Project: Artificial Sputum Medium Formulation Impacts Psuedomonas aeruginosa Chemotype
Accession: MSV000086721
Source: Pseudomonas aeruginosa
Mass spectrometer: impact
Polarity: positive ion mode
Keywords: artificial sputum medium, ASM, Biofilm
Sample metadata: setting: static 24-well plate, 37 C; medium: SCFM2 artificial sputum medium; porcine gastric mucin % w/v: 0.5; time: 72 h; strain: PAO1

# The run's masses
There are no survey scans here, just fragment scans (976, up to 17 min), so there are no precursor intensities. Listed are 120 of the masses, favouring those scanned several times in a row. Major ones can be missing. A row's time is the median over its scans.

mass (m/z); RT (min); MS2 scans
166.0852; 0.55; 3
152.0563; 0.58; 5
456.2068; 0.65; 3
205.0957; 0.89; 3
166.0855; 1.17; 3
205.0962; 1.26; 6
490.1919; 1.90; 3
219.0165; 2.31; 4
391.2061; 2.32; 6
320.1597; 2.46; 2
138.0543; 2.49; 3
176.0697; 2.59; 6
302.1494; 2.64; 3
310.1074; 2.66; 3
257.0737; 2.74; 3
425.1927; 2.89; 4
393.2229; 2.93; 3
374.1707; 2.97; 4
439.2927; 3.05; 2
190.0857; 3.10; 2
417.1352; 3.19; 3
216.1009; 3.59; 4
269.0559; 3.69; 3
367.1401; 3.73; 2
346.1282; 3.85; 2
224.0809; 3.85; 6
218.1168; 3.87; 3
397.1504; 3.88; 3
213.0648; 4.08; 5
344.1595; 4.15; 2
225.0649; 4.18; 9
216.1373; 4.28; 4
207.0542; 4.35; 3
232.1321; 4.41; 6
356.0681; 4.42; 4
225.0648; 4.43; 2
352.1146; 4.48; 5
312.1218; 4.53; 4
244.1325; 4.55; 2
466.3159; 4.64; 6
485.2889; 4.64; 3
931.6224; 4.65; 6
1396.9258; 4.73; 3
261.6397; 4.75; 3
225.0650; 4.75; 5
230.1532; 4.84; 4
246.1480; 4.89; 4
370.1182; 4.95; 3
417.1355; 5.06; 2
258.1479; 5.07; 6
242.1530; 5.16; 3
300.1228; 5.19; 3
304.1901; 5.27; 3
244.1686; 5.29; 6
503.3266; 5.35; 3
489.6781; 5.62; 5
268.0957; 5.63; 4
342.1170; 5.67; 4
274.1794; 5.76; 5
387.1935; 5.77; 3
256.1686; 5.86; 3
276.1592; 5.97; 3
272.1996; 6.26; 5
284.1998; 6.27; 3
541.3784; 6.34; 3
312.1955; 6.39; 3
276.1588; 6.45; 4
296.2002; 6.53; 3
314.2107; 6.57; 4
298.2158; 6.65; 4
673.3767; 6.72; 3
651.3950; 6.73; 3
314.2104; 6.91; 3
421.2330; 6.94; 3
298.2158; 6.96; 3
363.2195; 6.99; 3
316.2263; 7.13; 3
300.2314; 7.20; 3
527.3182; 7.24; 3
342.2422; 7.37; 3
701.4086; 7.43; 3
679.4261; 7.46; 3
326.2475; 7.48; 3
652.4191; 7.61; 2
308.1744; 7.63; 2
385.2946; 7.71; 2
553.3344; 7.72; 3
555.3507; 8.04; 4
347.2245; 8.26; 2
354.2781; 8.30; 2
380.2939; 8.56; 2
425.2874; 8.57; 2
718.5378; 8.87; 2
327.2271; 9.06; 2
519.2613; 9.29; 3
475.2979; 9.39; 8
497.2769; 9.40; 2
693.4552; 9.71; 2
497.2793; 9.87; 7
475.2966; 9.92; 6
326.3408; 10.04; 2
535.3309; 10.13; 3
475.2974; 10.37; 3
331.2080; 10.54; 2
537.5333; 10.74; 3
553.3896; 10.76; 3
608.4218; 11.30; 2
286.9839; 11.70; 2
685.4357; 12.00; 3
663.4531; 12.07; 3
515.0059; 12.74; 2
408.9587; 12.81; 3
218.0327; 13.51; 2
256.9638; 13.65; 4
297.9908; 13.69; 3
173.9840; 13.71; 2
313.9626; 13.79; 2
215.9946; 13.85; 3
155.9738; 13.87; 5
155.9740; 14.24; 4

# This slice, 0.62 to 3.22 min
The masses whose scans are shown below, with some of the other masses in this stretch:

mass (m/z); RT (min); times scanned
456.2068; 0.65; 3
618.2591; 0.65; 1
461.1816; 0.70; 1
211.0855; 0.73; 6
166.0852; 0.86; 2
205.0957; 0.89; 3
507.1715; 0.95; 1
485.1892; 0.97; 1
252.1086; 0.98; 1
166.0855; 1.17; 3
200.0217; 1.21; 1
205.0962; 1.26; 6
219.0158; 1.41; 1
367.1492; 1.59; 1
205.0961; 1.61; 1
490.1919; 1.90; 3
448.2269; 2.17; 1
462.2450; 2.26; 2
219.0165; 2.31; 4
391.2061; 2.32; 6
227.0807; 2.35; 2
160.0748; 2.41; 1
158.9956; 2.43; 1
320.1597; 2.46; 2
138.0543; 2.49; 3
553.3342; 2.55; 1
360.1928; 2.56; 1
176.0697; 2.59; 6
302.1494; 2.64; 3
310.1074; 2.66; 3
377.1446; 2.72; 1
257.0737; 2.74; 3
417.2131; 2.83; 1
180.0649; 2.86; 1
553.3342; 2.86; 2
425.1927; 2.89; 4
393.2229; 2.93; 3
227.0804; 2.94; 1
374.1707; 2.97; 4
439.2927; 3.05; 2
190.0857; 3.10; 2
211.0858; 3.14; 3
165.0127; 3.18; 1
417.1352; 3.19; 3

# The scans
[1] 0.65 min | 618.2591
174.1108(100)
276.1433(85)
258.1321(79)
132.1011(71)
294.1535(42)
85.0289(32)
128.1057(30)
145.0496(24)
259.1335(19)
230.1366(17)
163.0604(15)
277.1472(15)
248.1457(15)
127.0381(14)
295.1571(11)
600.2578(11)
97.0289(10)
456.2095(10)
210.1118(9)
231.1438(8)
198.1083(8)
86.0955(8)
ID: C24H44NO17+; most likely C24H43NO17 as [M+H]+. No structure assigned.
Fragment ions: m/z 85.0289 C4H5O2+ | m/z 86.0955 C5H12N+ | m/z 97.0289 C5H5O2+ | m/z 127.0381 C6H7O3+ | m/z 128.1057 C7H14NO+ | m/z 132.1011 C6H14NO2+ | m/z 145.0496 C6H9O4+ | m/z 163.0604 C6H11O5+ | m/z 210.1118 C11H16NO3+ | m/z 258.1321 C12H20NO5+ | m/z 276.1433 C12H22NO6+ | m/z 294.1535 C12H24NO7+

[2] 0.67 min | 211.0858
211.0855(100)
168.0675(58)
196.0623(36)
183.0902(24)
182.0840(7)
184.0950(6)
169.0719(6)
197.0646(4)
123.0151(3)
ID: C13H11N2O+; most likely C13H10N2O as [M+H]+. No structure assigned. This scan alone may not settle the call.
Candidates, with the chance of each: Pyocyanin, C[n+]1c2ccccc2nc2c([O-])cccc21 as [M+H]+ (0.25) | C[n+]1c2ccccc2nc2cc(O)ccc21 as [M]+ (0.05) | 2-Methoxyphenazine, COc1ccc2nc3ccccc3nc2c1 as [M+H]+ (0.04) | other (0.66)
Fragment ions: m/z 168.0675 C11H8N2+• | m/z 182.0840 C12H10N2+• | m/z 183.0902 C12H11N2+ loss of CO | m/z 196.0623 C12H8N2O+• | m/z 211.0855 C13H11N2O+ (precursor)

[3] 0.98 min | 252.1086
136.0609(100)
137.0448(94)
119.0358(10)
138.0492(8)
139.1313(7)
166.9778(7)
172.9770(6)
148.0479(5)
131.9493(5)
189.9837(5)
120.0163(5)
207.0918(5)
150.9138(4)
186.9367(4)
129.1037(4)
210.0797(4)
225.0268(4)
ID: C10H14N5O3+; most likely C10H13N5O3 as [M+H]+. No structure assigned. This scan alone may not settle the call.
Candidates for C10H13N5O3 [M+H]+, with the chance of each: cordycepin, Nc1ncnc2c1ncn2C1OC(CO)CC1O (0.10) | 5'-deoxyadenosine, CC1OC(n2cnc3c(N)ncnc32)C(O)C1O (0.03) | Oxetanocin A, Nc1ncnc2c1ncn2C1OC(CO)C1CO (0.03) | other (0.84)
Fragment ions: m/z 119.0358 C7H5NO+• | m/z 136.0609 C5H6N5+ | m/z 137.0448 C5H5N4O+

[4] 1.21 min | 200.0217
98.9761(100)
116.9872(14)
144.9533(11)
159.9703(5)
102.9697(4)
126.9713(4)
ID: Reads as inorganic or metal-containing ion.

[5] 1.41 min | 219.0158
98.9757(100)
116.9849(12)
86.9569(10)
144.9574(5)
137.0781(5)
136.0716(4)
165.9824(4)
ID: Reads as inorganic or metal-containing ion.

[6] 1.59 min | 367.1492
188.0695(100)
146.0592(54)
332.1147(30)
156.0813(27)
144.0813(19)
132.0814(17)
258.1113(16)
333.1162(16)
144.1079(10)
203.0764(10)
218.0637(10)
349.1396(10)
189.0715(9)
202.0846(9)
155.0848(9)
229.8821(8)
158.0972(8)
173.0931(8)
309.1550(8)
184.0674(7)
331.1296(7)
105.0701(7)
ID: C17H23N2O7+; most likely C17H22N2O7 as [M+H]+. No structure assigned.
Candidates for C17H22N2O7 [M+H]+, with the chance of each: 1-beta-D-Glucopyranosyl-L-tryptophan, NC(Cc1cn(C2OC(CO)C(O)C(O)C2O)c2ccccc12)C(=O)O (0.15) | other (0.85)
Fragment ions: m/z 105.0701 C8H9+ | m/z 146.0592 C9H8NO+ | m/z 155.0848 C12H11+ | m/z 188.0695 C11H10NO2+ | m/z 202.0846 C12H12NO2+ | m/z 258.1113 C15H16NO3+ | m/z 349.1396 C17H21N2O6+ loss of H2O

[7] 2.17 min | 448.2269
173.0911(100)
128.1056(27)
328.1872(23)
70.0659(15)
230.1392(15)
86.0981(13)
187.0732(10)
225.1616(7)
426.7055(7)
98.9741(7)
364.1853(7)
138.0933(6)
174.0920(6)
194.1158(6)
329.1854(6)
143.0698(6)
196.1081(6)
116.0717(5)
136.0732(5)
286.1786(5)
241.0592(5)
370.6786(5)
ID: Best ion formula, uncertain: C19H34N3O9+.
Candidates for C19H33N3O9 [M+H]+, with the chance of each: CC(C)CC(NCC(=O)C(O)C(O)C(O)CO)C(=O)N1CCCC1C(=O)NCC(=O)O (in silico) (0.12) | other (0.88)
Fragment ions: m/z 128.1056 C7H14NO+ | m/z 143.0698 C7H11O3+ | m/z 173.0911 C7H13N2O3+ | m/z 196.1081 C9H14N3O2+ | m/z 241.0592 C13H9N2O3+ | m/z 286.1786 C18H24NO2+ | m/z 328.1872 C17H28O6+• | m/z 364.1853 C18H26N3O5+

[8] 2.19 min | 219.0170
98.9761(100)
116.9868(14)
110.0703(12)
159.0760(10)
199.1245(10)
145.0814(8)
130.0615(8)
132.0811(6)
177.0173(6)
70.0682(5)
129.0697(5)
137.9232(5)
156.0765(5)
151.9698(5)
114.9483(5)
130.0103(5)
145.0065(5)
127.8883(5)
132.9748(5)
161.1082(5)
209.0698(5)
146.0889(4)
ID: Reads as inorganic or metal-containing ion. This scan alone may not settle the call.

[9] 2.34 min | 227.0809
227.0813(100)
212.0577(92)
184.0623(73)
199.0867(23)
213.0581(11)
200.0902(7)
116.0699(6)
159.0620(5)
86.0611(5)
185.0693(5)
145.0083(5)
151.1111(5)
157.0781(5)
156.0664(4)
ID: C13H11N2O2+; most likely C13H10N2O2 as [M+H]+. No structure assigned. This scan alone may not settle the call.
Candidates for C13H10N2O2 [M+H]+, with the chance of each: 6-Methoxyphenazin-1-ol, COc1cccc2nc3c(O)cccc3nc12 (0.07) | C[n+]1c2cc(O)ccc2nc2c([O-])cccc21 (in silico) (0.04) | other (0.89)
Fragment ions: m/z 184.0623 C11H8N2O+• | m/z 185.0693 C11H9N2O+ loss of C2H2O | m/z 199.0867 C12H11N2O+ loss of CO | m/z 212.0577 C12H8N2O2+• | m/z 227.0813 C13H11N2O2+ (precursor)

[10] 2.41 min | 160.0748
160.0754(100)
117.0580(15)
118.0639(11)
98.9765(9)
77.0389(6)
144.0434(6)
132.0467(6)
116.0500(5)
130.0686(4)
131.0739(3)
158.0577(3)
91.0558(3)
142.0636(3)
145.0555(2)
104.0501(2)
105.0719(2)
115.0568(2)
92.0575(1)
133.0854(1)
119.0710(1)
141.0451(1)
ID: Ion formula C10H10NO+; adduct and structure open. This scan alone may not settle the call.

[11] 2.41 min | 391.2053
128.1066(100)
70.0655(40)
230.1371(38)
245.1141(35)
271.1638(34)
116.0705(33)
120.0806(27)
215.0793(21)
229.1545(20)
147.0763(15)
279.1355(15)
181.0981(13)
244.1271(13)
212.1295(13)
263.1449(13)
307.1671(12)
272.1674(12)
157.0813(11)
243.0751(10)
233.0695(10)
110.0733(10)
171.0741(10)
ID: C17H31N2O8+; most likely C17H30N2O8 as [M+H]+. No structure assigned. This scan alone may not settle the call.
Fragment ions: m/z 70.0655 C4H8N+ | m/z 116.0705 C5H10NO2+ | m/z 120.0806 C8H10N+ | m/z 128.1066 C7H14NO+ | m/z 147.0763 C5H11N2O3+ | m/z 212.1295 C14H16N2+• | m/z 229.1545 C11H21N2O3+ | m/z 230.1371 C11H20NO4+ | m/z 271.1638 C13H23N2O4+

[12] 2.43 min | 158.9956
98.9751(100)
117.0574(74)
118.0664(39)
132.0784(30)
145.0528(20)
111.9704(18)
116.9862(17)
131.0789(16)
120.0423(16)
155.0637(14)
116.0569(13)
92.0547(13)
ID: Probably not a sample metabolite as such: iron adduct ion, FeC2H7N4O+. This scan alone may not settle the call.

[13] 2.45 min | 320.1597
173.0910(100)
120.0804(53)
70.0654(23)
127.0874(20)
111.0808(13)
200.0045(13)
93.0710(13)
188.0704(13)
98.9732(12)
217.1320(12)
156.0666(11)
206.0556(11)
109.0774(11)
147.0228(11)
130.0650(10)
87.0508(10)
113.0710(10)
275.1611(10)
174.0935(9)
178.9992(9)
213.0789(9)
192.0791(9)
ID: Best ion formula, uncertain: C16H22N3O4+. Likely class: Carboxylic acids and derivatives.
Candidates for C16H21N3O4 [M+H]+, with the chance of each: Phe-Pro-Gly, NC(Cc1ccccc1)C(=O)N1CCCC1C(=O)NCC(=O)O (0.44) | other (0.56)
Fragment ions: m/z 70.0654 C4H8N+ | m/z 111.0808 C7H11O+ | m/z 113.0710 C5H9N2O+ | m/z 120.0804 C8H10N+ | m/z 130.0650 C9H8N+ | m/z 173.0910 C7H13N2O3+ | m/z 188.0704 C11H10NO2+ | m/z 192.0791 C14H10N+ | m/z 206.0556 C9H8N3O3+ | m/z 217.1320 C13H17N2O+

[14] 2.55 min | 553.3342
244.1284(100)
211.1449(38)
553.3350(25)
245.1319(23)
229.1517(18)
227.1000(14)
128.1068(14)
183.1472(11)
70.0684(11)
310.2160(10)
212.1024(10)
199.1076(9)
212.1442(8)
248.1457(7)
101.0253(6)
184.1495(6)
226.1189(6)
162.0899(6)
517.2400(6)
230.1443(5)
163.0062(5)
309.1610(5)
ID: C26H45N6O7+; most likely C26H44N6O7 as [M+H]+. No structure assigned. This scan alone may not settle the call.
Candidates for C26H44N6O7 [M+H]+, with the chance of each: CC(C)CC(N)C(=O)N1CCCC1C(=O)NC(C(=O)N1CCCC1C(=O)NC(CCC(N)=O)C(=O)O)C(C)C (0.25) | other (0.75)
Fragment ions: m/z 128.1068 C7H14NO+ | m/z 162.0899 C10H12NO+ | m/z 199.1076 C9H15N2O3+ | m/z 212.1024 C9H14N3O3+ | m/z 244.1284 C10H18N3O4+ | m/z 310.2160 C21H28NO+ | m/z 553.3350 C26H45N6O7+ (precursor)

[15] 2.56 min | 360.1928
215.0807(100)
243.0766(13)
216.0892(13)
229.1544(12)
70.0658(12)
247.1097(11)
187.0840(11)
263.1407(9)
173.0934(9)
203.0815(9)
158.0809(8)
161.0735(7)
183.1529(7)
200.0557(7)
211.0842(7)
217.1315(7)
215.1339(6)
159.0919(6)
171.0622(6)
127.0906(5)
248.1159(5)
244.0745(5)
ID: Best ion formula, uncertain: C16H30N3O4S+. This scan alone may not settle the call. Some main peaks are unassigned, so the spectrum may be mixed.

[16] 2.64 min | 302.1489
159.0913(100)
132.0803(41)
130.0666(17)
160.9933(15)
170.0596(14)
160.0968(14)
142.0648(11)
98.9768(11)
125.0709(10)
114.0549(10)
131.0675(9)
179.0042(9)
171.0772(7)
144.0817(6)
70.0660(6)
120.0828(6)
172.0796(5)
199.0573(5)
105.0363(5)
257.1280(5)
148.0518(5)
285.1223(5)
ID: [M+H]+ of C16H19N3O3; probably trp-pro, NC(Cc1c[nH]c2ccccc12)C(=O)N1CCCC1C(=O)O or a near isomer.
Fragment ions: m/z 114.0549 C5H8NO2+ | m/z 125.0709 C6H9N2O+ | m/z 132.0803 C9H10N+ | m/z 142.0648 C10H8N+ | m/z 159.0913 C10H11N2+ | m/z 170.0596 C11H8NO+ | m/z 257.1280 C15H17N2O2+ loss of CH3NO | m/z 285.1223 C16H17N2O3+ loss of NH3

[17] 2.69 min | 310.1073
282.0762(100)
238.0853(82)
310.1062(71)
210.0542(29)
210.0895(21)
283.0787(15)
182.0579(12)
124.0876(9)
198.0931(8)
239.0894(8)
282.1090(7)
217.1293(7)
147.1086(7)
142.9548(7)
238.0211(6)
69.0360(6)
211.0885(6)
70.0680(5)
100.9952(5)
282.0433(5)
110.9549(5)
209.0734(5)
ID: C18H16NO4+; most likely C18H15NO4 as [M+H]+. No structure assigned. This scan alone may not settle the call.
Fragment ions: m/z 210.0542 C13H8NO2+ | m/z 238.0853 C15H12NO2+ loss of C3H4O2 | m/z 282.0762 C16H12NO4+ loss of C2H4 | m/z 310.1062 C18H16NO4+ (precursor)

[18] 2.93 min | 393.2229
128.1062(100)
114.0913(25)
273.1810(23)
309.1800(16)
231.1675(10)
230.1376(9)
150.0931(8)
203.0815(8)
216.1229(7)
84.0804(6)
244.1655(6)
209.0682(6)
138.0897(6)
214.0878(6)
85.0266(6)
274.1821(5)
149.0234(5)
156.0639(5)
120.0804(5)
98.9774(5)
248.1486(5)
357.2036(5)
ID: By mass alone: 114.0913 C6H12NO+, 84.0804 C5H10N+. Formula: undetermined. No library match.

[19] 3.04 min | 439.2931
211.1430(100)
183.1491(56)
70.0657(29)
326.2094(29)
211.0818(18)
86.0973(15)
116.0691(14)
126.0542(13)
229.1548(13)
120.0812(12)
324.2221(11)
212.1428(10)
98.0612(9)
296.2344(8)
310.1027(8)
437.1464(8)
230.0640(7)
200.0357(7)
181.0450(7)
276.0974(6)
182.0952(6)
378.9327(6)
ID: Best ion formula, uncertain: C27H39N2O3+.
Fragment ions: m/z 70.0657 C4H8N+ | m/z 120.0812 C8H10N+ | m/z 126.0542 C6H8NO2+ | m/z 182.0952 C13H12N+ | m/z 183.1491 C10H19N2O+ | m/z 211.1430 C11H19N2O2+ | m/z 212.1428 C15H18N+ | m/z 229.1548 C11H21N2O3+ | m/z 326.2094 C21H28NO2+

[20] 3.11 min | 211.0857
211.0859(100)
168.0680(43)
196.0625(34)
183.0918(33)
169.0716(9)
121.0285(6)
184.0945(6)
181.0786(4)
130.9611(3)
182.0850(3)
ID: Ion formula C13H11N2O+; adduct and structure open. This scan alone may not settle the call.
Fragment ions: m/z 168.0680 C11H8N2+• | m/z 183.0918 C12H11N2+ loss of CO | m/z 196.0625 C12H8N2O+• | m/z 211.0859 C13H11N2O+ (precursor)

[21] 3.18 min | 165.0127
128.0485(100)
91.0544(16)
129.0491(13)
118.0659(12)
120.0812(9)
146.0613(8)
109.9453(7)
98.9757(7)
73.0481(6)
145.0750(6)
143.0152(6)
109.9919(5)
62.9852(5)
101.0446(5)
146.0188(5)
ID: Formula: undetermined. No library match.

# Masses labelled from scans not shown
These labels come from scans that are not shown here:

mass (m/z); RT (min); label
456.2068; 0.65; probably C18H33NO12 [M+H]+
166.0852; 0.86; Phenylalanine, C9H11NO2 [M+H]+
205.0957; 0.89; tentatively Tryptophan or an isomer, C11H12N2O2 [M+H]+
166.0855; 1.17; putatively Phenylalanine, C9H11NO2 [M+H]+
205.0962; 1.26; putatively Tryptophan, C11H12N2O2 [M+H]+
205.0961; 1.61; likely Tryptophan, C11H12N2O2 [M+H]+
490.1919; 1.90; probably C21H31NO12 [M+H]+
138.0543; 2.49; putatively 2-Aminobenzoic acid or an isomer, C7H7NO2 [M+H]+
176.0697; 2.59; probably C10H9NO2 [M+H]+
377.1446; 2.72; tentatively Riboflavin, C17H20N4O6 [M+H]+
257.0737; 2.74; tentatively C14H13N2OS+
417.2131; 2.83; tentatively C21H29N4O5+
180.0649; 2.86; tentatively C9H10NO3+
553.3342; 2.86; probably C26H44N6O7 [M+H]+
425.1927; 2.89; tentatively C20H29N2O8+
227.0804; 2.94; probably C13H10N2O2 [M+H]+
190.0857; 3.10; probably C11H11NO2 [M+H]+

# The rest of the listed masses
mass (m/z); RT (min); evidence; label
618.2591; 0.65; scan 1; probably C24H43NO17 [M+H]+
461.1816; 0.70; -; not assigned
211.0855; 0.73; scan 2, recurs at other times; probably C13H10N2O [M+H]+ (perhaps background, or a peak's tail)
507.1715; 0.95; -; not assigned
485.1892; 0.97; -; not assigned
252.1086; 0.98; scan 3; probably C10H13N5O3 [M+H]+
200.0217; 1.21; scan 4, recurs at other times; probably an inorganic or metal-containing ion (perhaps background, or a peak's tail)
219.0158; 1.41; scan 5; probably an inorganic or metal-containing ion
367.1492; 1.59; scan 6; probably C17H22N2O7 [M+H]+
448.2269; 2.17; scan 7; tentatively C19H34N3O9+
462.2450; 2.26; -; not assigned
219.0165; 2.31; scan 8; probably an inorganic or metal-containing ion
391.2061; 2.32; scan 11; probably C17H30N2O8 [M+H]+
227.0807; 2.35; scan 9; probably C13H10N2O2 [M+H]+
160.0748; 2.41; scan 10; probably C10H10NO+
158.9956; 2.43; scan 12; probably an iron adduct ion
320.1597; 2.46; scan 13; tentatively C16H22N3O4+
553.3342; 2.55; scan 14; probably C26H44N6O7 [M+H]+
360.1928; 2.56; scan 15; tentatively C16H30N3O4S+ (the spectrum may be mixed)
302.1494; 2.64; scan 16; likely trp-pro or an isomer, C16H19N3O3 [M+H]+
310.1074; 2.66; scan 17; probably C18H15NO4 [M+H]+
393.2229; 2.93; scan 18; not assigned
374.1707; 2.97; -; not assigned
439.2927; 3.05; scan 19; tentatively C27H39N2O3+
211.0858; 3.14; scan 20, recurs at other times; probably C13H11N2O+ (perhaps background, or a peak's tail)
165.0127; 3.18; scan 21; not assigned
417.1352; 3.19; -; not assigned